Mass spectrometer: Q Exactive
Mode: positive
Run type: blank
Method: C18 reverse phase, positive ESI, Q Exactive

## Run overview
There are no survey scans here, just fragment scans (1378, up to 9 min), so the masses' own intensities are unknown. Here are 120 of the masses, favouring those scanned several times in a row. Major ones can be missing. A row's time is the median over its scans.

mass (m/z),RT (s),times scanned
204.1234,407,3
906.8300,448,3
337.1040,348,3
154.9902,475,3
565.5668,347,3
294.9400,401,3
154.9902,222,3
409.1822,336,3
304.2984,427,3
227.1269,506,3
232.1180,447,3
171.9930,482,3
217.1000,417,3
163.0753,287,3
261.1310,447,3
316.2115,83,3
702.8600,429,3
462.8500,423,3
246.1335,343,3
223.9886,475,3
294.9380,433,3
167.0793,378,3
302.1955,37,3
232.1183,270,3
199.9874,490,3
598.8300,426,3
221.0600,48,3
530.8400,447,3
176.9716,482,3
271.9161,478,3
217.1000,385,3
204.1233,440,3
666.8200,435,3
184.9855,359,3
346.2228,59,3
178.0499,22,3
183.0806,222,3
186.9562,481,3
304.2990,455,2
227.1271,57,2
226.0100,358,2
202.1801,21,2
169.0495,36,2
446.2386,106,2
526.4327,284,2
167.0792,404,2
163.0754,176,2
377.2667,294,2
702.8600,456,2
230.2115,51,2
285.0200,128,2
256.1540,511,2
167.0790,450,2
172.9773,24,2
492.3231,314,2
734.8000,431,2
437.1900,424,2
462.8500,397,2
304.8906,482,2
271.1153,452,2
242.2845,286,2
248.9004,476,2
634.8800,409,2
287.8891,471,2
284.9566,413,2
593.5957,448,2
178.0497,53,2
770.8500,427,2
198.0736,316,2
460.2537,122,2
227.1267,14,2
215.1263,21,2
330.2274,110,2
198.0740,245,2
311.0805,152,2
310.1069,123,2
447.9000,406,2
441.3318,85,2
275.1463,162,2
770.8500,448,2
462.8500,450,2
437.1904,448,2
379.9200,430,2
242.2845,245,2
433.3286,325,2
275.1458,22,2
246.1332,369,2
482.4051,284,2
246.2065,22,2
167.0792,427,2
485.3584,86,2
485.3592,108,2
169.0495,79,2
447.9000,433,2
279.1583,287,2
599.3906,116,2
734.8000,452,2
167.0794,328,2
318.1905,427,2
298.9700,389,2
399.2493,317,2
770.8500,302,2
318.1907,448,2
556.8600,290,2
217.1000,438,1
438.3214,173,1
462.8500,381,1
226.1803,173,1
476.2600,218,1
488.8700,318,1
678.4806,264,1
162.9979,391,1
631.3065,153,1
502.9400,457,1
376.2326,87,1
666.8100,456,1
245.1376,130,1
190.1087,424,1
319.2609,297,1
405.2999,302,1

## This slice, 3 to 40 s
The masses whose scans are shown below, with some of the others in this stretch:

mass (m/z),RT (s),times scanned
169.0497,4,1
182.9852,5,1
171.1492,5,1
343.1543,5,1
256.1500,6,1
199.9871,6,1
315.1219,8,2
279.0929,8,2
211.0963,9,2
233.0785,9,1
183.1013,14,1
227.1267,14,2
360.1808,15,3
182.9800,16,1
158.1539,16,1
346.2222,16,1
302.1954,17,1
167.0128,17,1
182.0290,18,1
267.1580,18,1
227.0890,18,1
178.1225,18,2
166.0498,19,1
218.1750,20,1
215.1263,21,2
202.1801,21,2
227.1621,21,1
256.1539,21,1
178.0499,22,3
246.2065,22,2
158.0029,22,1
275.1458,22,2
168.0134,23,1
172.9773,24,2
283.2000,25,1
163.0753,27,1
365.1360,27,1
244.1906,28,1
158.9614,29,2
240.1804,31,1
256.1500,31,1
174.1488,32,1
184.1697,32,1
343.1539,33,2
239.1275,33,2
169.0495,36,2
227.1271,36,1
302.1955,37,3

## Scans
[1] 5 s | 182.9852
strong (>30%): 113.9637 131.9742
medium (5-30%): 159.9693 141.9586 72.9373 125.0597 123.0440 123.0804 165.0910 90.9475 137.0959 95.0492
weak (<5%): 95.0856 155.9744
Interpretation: Reads as iron adduct ion (FeC5H7N2O2+). A better scan would help confirm this. (p = 0.92)

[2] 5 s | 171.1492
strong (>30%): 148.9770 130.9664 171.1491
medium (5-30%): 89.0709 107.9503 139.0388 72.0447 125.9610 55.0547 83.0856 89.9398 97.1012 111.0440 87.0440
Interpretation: Tentative composition C9H19N2O+. Some main peaks are unassigned, so the spectrum may be mixed.

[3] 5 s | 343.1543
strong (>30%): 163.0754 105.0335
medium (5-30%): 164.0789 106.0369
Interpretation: [M+H]+ of C20H22O5; best candidate, uncertain: Di(propylene glycol) dibenzoate, CC(COCC(C)OC(=O)c1ccccc1)OC(=O)c1ccccc1. (p = 0.61).
Candidates for C20H22O5 [M+H]+, with the chance of each:
  Di(propylene glycol) dibenzoate, CC(COCC(C)OC(=O)c1ccccc1)OC(=O)c1ccccc1, p=0.61
  2-(2-benzoyloxypropoxy)propyl benzoate, CC(COC(=O)c1ccccc1)OCC(C)OC(=O)c1ccccc1, p=0.11
  3-(3-benzoyloxypropoxy)propyl benzoate, O=C(OCCCOCCCOC(=O)c1ccccc1)c1ccccc1, p=0.10
  2-(1-benzoyloxypropan-2-yloxy)propyl benzoate, CC(COC(=O)c1ccccc1)OC(C)COC(=O)c1ccccc1, p=0.09
  something else, p=0.09
Assigned peaks:
  105.0335 C7H5O+
  163.0754 C10H11O2+

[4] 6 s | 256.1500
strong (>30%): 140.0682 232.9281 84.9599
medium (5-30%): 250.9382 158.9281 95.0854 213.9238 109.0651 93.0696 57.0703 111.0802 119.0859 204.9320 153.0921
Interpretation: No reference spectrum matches. Formula: undetermined. Low-mass fragments fit 119.0859 C9H11+, 57.0703 C4H9+.

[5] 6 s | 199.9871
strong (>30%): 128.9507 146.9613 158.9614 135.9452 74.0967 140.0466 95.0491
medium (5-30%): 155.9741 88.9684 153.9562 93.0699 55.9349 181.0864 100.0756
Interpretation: Reads as iron adduct ion (FeC5H8N2O3+). A better scan would help confirm this. (p = 0.94)

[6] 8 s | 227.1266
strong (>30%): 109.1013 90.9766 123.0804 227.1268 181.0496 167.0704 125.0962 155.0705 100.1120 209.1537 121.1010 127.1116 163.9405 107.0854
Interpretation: Ion formula C12H19O4+; adduct and structure open. A better scan would help confirm this. (p = 0.91).
Assigned peaks:
  107.0854 C8H11+
  109.1013 C8H13+
  121.1010 C9H13+
  123.0804 C8H11O+
  125.0962 C8H13O+
  127.1116 C8H15O+
  155.0705 C8H11O3+ (C4H8O lost)
  167.0704 C9H11O3+ (C3H8O lost)
  227.1268 C12H19O4+ precursor

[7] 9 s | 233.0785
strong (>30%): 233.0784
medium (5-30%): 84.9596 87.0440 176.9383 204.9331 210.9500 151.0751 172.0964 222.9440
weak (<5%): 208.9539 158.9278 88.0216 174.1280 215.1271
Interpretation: Likely inorganic or metal-containing ion. A better scan would help confirm this. (p = 0.78)

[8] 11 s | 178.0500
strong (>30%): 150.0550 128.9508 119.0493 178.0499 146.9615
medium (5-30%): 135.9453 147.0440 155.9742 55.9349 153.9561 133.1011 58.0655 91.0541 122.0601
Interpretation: Tentative composition C9H8NO3+.

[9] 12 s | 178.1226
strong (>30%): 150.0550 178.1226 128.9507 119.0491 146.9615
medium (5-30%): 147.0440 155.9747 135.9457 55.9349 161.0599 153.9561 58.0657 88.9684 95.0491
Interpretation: C11H16NO+; most likely C11H15NO as [M+H]+. No structure assigned. Some main peaks are unassigned, so the spectrum may be mixed.

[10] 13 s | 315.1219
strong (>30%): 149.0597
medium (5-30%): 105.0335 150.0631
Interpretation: [M+H]+ of C18H18O5, probably Diethylene glycol dibenzoate, O=C(OCCOCCOC(=O)c1ccccc1)c1ccccc1. (p = 0.84).
Candidates for C18H18O5 [M+H]+, with the chance of each:
  Diethylene glycol dibenzoate, O=C(OCCOCCOC(=O)c1ccccc1)c1ccccc1, p=0.84
  something else, p=0.16
Assigned peaks:
  105.0335 C7H5O+ benzoyl
  149.0597 C9H9O2+ (*CCOC(=O)c1ccccc1)

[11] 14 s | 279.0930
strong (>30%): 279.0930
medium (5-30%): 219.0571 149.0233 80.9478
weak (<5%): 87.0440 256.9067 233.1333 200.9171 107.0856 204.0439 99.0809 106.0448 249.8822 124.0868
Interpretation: Tentative composition C18H16OP+.

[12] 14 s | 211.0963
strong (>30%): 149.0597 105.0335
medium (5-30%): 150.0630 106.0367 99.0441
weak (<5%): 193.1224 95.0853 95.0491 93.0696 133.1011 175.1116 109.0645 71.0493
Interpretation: [M+H]+ of C11H14O4; a weak lead is 2-(2-Hydroxyethoxy)ethyl benzoate, O=C(OCCOCCO)c1ccccc1 or something close to it. (p = 0.52).
Candidates for C11H14O4 [M+H]+, with the chance of each:
  2-(2-Hydroxyethoxy)ethyl benzoate, O=C(OCCOCCO)c1ccccc1, p=0.44
  something else, p=0.56
Assigned peaks:
  99.0441 C5H7O2+
  105.0335 C7H5O+
  149.0597 C9H9O2+ (C2H6O2 lost)

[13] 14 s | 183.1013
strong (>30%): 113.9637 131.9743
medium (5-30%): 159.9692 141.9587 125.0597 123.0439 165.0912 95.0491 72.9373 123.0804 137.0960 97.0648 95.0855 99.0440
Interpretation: C10H15O3+; most likely C10H14O3 as [M+H]+. No structure assigned. Some main peaks are unassigned, so the spectrum may be mixed.

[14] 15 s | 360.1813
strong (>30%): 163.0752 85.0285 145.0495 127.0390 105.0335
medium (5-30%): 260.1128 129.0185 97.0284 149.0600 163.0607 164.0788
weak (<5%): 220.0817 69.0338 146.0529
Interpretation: [M+NH4]+ of C20H22O5; a weak lead is Di(propylene glycol) dibenzoate, CC(COCC(C)OC(=O)c1ccccc1)OC(=O)c1ccccc1 or something close to it. A better scan would help confirm this. (p = 0.61).
Candidates for C20H22O5 [M+NH4]+, with the chance of each:
  Di(propylene glycol) dibenzoate, CC(COCC(C)OC(=O)c1ccccc1)OC(=O)c1ccccc1, p=0.29
  2-(2-benzoyloxypropoxy)propyl benzoate, CC(COC(=O)c1ccccc1)OCC(C)OC(=O)c1ccccc1, p=0.15
  2-(1-benzoyloxypropan-2-yloxy)propyl benzoate, CC(COC(=O)c1ccccc1)OC(C)COC(=O)c1ccccc1, p=0.08
  3-(3-benzoyloxypropoxy)propyl benzoate, O=C(OCCCOCCCOC(=O)c1ccccc1)c1ccccc1, p=0.04
  something else, p=0.44
Assigned peaks:
  85.0285 C4H5O2+
  97.0284 C5H5O2+
  105.0335 C7H5O+
  127.0390 C6H7O3+
  129.0185 C5H5O4+
  145.0495 C6H9O4+
  149.0600 C9H9O2+
  163.0607 C6H11O5+
  163.0752 C10H11O2+

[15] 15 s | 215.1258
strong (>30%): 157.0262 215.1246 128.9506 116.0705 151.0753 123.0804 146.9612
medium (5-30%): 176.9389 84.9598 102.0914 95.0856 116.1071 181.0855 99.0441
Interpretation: Tentative composition C9H20NaO4+. The call may need more than this one scan. Some main peaks are unassigned, so the spectrum may be mixed.

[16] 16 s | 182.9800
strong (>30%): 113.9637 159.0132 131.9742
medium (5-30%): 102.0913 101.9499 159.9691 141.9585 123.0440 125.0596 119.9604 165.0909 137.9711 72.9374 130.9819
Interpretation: Reads as iron adduct ion (FeC6H9NS+). (p = 0.71)

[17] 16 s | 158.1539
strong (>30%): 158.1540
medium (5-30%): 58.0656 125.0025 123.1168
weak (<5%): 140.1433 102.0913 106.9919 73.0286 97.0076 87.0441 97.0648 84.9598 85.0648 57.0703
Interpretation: [M+H]+ of C9H19NO; best candidate, uncertain: 2,2,6,6-Tetramethyl-4-piperidinol, CC1(C)CC(O)CC(C)(C)N1. (p = 0.55).
Candidates for C9H19NO [M+H]+, with the chance of each:
  2,2,6,6-Tetramethyl-4-piperidinol, CC1(C)CC(O)CC(C)(C)N1, p=0.55
  something else, p=0.45
Assigned peaks:
  57.0703 C4H9+
  58.0656 C3H8N+
  85.0648 C5H9O+ (C4H11N lost)
  102.0913 C5H12NO+ (C4H8 lost)
  123.1168 C9H15+ (H2O + NH3 lost)
  140.1433 C9H18N+ (H2O lost)
  158.1540 C9H20NO+ precursor

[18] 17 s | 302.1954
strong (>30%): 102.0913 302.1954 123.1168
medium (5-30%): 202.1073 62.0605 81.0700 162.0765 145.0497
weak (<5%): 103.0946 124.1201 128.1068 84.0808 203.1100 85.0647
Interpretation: [M+H]+ of C15H27NO5; a weak lead is CC1(C)CC(OC(=O)CCC(=O)O)CC(C)(C)N1CCO or something close to it. (p = 0.51).
Assigned peaks:
  62.0605 C2H8NO+
  81.0700 C6H9+
  102.0913 C5H12NO+
  123.1168 C9H15+
  145.0497 C6H9O4+
  162.0765 C6H12NO4+
  202.1073 C9H16NO4+
  302.1954 C15H28NO5+ precursor

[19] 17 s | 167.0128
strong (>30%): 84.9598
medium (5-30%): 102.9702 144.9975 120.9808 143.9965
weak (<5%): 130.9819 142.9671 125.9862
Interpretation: Likely inorganic or metal-containing ion. (p = 0.80)

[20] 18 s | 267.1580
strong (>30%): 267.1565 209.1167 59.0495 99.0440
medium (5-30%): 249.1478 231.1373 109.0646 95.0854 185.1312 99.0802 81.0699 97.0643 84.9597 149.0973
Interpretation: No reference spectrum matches. Formula candidates: C15H23O4+ 0.90. If C15H23O4+: assigned product ions: 249.1478 C15H21O3+, 231.1373 C15H19O2+, 209.1167 C12H17O3+, 149.0973 C10H13O+, 109.0646 C7H9O+, 99.0802 C6H11O+, 99.0440 C5H7O2+, 97.0643 C6H9O+, 95.0854 C7H11+, 81.0699 C6H9+, 59.0495 C3H7O+. Mass differences fit H2O to 249.1478, 2 H2O to 231.1373.

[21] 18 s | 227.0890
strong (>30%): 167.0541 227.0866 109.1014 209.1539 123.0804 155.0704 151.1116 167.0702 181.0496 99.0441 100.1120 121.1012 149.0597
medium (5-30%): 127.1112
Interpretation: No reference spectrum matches. Formula: undetermined.

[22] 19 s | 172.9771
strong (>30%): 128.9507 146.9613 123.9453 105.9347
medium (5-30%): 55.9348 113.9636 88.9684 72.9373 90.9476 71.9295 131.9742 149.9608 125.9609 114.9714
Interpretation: Likely inorganic or metal-containing ion. (p = 0.80)

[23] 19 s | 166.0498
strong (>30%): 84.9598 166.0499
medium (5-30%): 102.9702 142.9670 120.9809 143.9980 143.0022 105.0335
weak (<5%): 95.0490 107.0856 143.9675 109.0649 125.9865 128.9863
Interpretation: Tentative composition C8H8NO3+. A better scan would help confirm this. Some main peaks are unassigned, so the spectrum may be mixed.

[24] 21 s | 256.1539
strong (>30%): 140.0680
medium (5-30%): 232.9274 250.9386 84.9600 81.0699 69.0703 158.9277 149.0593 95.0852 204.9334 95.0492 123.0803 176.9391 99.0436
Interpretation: Tentative composition C13H22NO4+. The call may need more than this one scan. Some main peaks are unassigned, so the spectrum may be mixed.

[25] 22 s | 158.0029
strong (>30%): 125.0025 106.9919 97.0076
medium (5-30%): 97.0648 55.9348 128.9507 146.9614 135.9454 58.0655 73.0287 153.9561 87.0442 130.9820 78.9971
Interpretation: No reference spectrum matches. Formula: undetermined.

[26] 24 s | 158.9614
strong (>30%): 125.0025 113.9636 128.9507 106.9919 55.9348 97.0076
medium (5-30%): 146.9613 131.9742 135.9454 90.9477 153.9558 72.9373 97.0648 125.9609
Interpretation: Likely salt cluster ion. (p = 0.80)

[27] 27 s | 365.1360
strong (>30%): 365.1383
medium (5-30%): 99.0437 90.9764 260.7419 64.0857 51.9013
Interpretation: Tentative composition C20H22NaO5+.

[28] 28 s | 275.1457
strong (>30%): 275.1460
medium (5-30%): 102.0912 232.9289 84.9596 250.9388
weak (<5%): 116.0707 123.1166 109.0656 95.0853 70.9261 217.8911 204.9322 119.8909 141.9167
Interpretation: Tentative composition C11H24NaO6+. This ion alone may not settle the call.

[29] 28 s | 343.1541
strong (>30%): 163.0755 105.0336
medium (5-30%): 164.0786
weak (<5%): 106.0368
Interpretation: [M+H]+ of C20H22O5; best candidate, uncertain: Di(propylene glycol) dibenzoate, CC(COCC(C)OC(=O)c1ccccc1)OC(=O)c1ccccc1. (p = 0.61). Likely class: Benzene and substituted derivatives.
Candidates for C20H22O5 [M+H]+, with the chance of each:
  Di(propylene glycol) dibenzoate, CC(COCC(C)OC(=O)c1ccccc1)OC(=O)c1ccccc1, p=0.61
  2-(2-benzoyloxypropoxy)propyl benzoate, CC(COC(=O)c1ccccc1)OCC(C)OC(=O)c1ccccc1, p=0.11
  3-(3-benzoyloxypropoxy)propyl benzoate, O=C(OCCCOCCCOC(=O)c1ccccc1)c1ccccc1, p=0.10
  2-(1-benzoyloxypropan-2-yloxy)propyl benzoate, CC(COC(=O)c1ccccc1)OC(C)COC(=O)c1ccccc1, p=0.09
  something else, p=0.09
Assigned peaks:
  105.0336 C7H5O+
  163.0755 C10H11O2+

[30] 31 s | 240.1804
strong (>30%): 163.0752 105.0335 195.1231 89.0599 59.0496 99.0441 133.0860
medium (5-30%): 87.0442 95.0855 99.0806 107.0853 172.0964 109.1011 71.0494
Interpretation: Tentative composition C10H26NO5+. (p = 0.68).
Candidates for C10H22O5 [M+NH4]+, with the chance of each:
  3,6,9,12-Tetraoxatetradecan-1-ol, CCOCCOCCOCCOCCO, p=0.26
  Tetraglyme, COCCOCCOCCOCCOC, p=0.05
  something else, p=0.69
Assigned peaks:
  59.0496 C3H7O+
  71.0494 C4H7O+
  87.0442 C4H7O2+
  89.0599 C4H9O2+
  95.0855 C7H11+
  99.0441 C5H7O2+
  99.0806 C6H11O+
  107.0853 C8H11+
  109.1011 C8H13+
  195.1231 C8H19O5+ (C2H7N lost)

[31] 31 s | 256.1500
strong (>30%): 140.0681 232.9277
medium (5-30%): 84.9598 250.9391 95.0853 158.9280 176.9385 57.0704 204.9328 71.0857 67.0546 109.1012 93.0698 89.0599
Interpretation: Tentative composition C11H23NNaO4+. This ion alone may not settle the call. (p = 0.63).
Assigned peaks:
  57.0704 C4H9+
  67.0546 C5H7+
  71.0857 C5H11+
  89.0599 C4H9O2+
  93.0698 C7H9+
  95.0853 C7H11+
  109.1012 C8H13+
  140.0681 C5H11NNaO2+

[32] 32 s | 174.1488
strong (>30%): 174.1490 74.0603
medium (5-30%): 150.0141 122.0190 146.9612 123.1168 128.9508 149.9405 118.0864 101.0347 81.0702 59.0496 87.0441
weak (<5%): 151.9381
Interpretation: [M+H]+ of C9H19NO2; probably CC1(C)CC(O)CC(C)(C)N1O or a near isomer.

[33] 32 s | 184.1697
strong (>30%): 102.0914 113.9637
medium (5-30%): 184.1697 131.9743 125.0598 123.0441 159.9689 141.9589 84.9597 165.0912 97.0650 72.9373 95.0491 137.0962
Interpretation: C11H22NO+; most likely C11H21NO as [M+H]+. No structure assigned. (p = 0.86).
Assigned peaks:
  95.0491 C6H7O+
  97.0650 C6H9O+ (C5H13N lost)
  102.0914 C5H12NO+ (C6H10 lost)
  184.1697 C11H22NO+ precursor

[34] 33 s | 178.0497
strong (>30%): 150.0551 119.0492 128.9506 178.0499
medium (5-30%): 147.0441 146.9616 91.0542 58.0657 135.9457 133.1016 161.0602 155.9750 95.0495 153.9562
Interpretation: Tentative composition C9H8NO3+. (p = 0.62).
Assigned peaks:
  91.0542 C7H7+ (C2HNO3 lost)
  95.0495 C6H7O+ (C3HNO2 lost)
  119.0492 C8H7O+ (CHNO2 lost)
  150.0551 C8H8NO2+ (CO lost)
  178.0499 C9H8NO3+ precursor

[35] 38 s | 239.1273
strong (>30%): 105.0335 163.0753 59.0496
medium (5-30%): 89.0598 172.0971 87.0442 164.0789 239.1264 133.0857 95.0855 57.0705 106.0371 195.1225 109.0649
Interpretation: C13H19O4+; most likely C13H18O4 as [M+H]+. No structure assigned. (p = 0.85).
Assigned peaks:
  57.0705 C4H9+
  59.0496 C3H7O+
  87.0442 C4H7O2+
  89.0598 C4H9O2+
  95.0855 C7H11+
  105.0335 C7H5O+
  109.0649 C7H9O+
  133.0857 C6H13O3+
  163.0753 C10H11O2+ (C3H8O2 lost)
  239.1264 C13H19O4+ precursor

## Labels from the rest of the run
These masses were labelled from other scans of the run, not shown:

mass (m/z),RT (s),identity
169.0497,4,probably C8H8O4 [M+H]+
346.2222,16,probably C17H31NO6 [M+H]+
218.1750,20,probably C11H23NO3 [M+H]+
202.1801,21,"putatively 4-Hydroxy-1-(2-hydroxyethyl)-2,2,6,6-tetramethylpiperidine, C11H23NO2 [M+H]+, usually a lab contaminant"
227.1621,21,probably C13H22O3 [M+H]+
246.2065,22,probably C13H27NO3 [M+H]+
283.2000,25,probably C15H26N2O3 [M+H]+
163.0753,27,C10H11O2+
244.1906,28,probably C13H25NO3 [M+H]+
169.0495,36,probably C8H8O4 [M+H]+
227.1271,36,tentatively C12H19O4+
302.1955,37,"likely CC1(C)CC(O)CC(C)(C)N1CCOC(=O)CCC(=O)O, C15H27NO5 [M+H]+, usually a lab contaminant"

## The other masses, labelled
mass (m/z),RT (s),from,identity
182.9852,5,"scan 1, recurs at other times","probably an iron adduct ion (perhaps background, or a peak's tail)"
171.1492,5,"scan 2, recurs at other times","tentatively C9H19N2O+ (the spectrum may be mixed) (perhaps background, or a peak's tail)"
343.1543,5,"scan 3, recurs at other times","tentatively Di(propylene glycol) dibenzoate, C20H22O5 [M+H]+, usually a lab contaminant (perhaps background, or a peak's tail)"
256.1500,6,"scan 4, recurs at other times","unknown (perhaps background, or a peak's tail)"
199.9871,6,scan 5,probably an iron adduct ion
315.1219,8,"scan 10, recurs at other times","likely Diethylene glycol dibenzoate, C18H18O5 [M+H]+, usually a lab contaminant (perhaps background, or a peak's tail)"
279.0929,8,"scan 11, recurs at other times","tentatively C18H16OP+ (perhaps background, or a peak's tail)"
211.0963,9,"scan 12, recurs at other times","tentatively 2-(2-Hydroxyethoxy)ethyl benzoate or an isomer, C11H14O4 [M+H]+, usually a lab contaminant (perhaps background, or a peak's tail)"
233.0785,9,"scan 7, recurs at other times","probably an inorganic or metal-containing ion (perhaps background, or a peak's tail)"
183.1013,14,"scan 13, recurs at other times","probably C10H14O3 [M+H]+ (the spectrum may be mixed) (perhaps background, or a peak's tail)"
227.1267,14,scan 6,probably C12H19O4+
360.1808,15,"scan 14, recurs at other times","tentatively Di(propylene glycol) dibenzoate or an isomer, C20H22O5 [M+NH4]+, usually a lab contaminant (perhaps background, or a peak's tail)"
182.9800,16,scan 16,probably an iron adduct ion
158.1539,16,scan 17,"tentatively 2,2,6,6-Tetramethyl-4-piperidinol, C9H19NO [M+H]+, usually a lab contaminant"
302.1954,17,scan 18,"tentatively CC1(C)CC(OC(=O)CCC(=O)O)CC(C)(C)N1CCO or an isomer, C15H27NO5 [M+H]+, usually a lab contaminant"
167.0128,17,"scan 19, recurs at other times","probably an inorganic or metal-containing ion (perhaps background, or a peak's tail)"
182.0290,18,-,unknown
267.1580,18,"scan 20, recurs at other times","unknown (perhaps background, or a peak's tail)"
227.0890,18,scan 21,unknown
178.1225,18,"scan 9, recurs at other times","probably C11H15NO [M+H]+ (the spectrum may be mixed) (perhaps background, or a peak's tail)"
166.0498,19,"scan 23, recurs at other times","tentatively C8H8NO3+ (the spectrum may be mixed) (perhaps background, or a peak's tail)"
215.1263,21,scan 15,tentatively C9H20NaO4+ (the spectrum may be mixed)
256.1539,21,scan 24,tentatively C13H22NO4+ (the spectrum may be mixed)
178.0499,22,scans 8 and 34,tentatively C9H8NO3+
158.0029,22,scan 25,unknown
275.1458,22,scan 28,tentatively C11H24NaO6+
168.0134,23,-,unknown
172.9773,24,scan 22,probably an inorganic or metal-containing ion
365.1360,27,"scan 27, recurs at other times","tentatively C20H22NaO5+ (perhaps background, or a peak's tail)"
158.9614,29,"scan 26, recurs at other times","probably a salt cluster ion (perhaps background, or a peak's tail)"
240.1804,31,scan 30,tentatively C10H26NO5+
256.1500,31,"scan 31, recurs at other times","tentatively C11H23NNaO4+ (perhaps background, or a peak's tail)"
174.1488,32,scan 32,"likely CC1(C)CC(O)CC(C)(C)N1O or an isomer, C9H19NO2 [M+H]+"
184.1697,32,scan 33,probably C11H21NO [M+H]+
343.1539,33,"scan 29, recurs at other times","tentatively Di(propylene glycol) dibenzoate, C20H22O5 [M+H]+, usually a lab contaminant (perhaps background, or a peak's tail)"
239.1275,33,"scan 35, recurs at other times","probably C13H18O4 [M+H]+ (perhaps background, or a peak's tail)"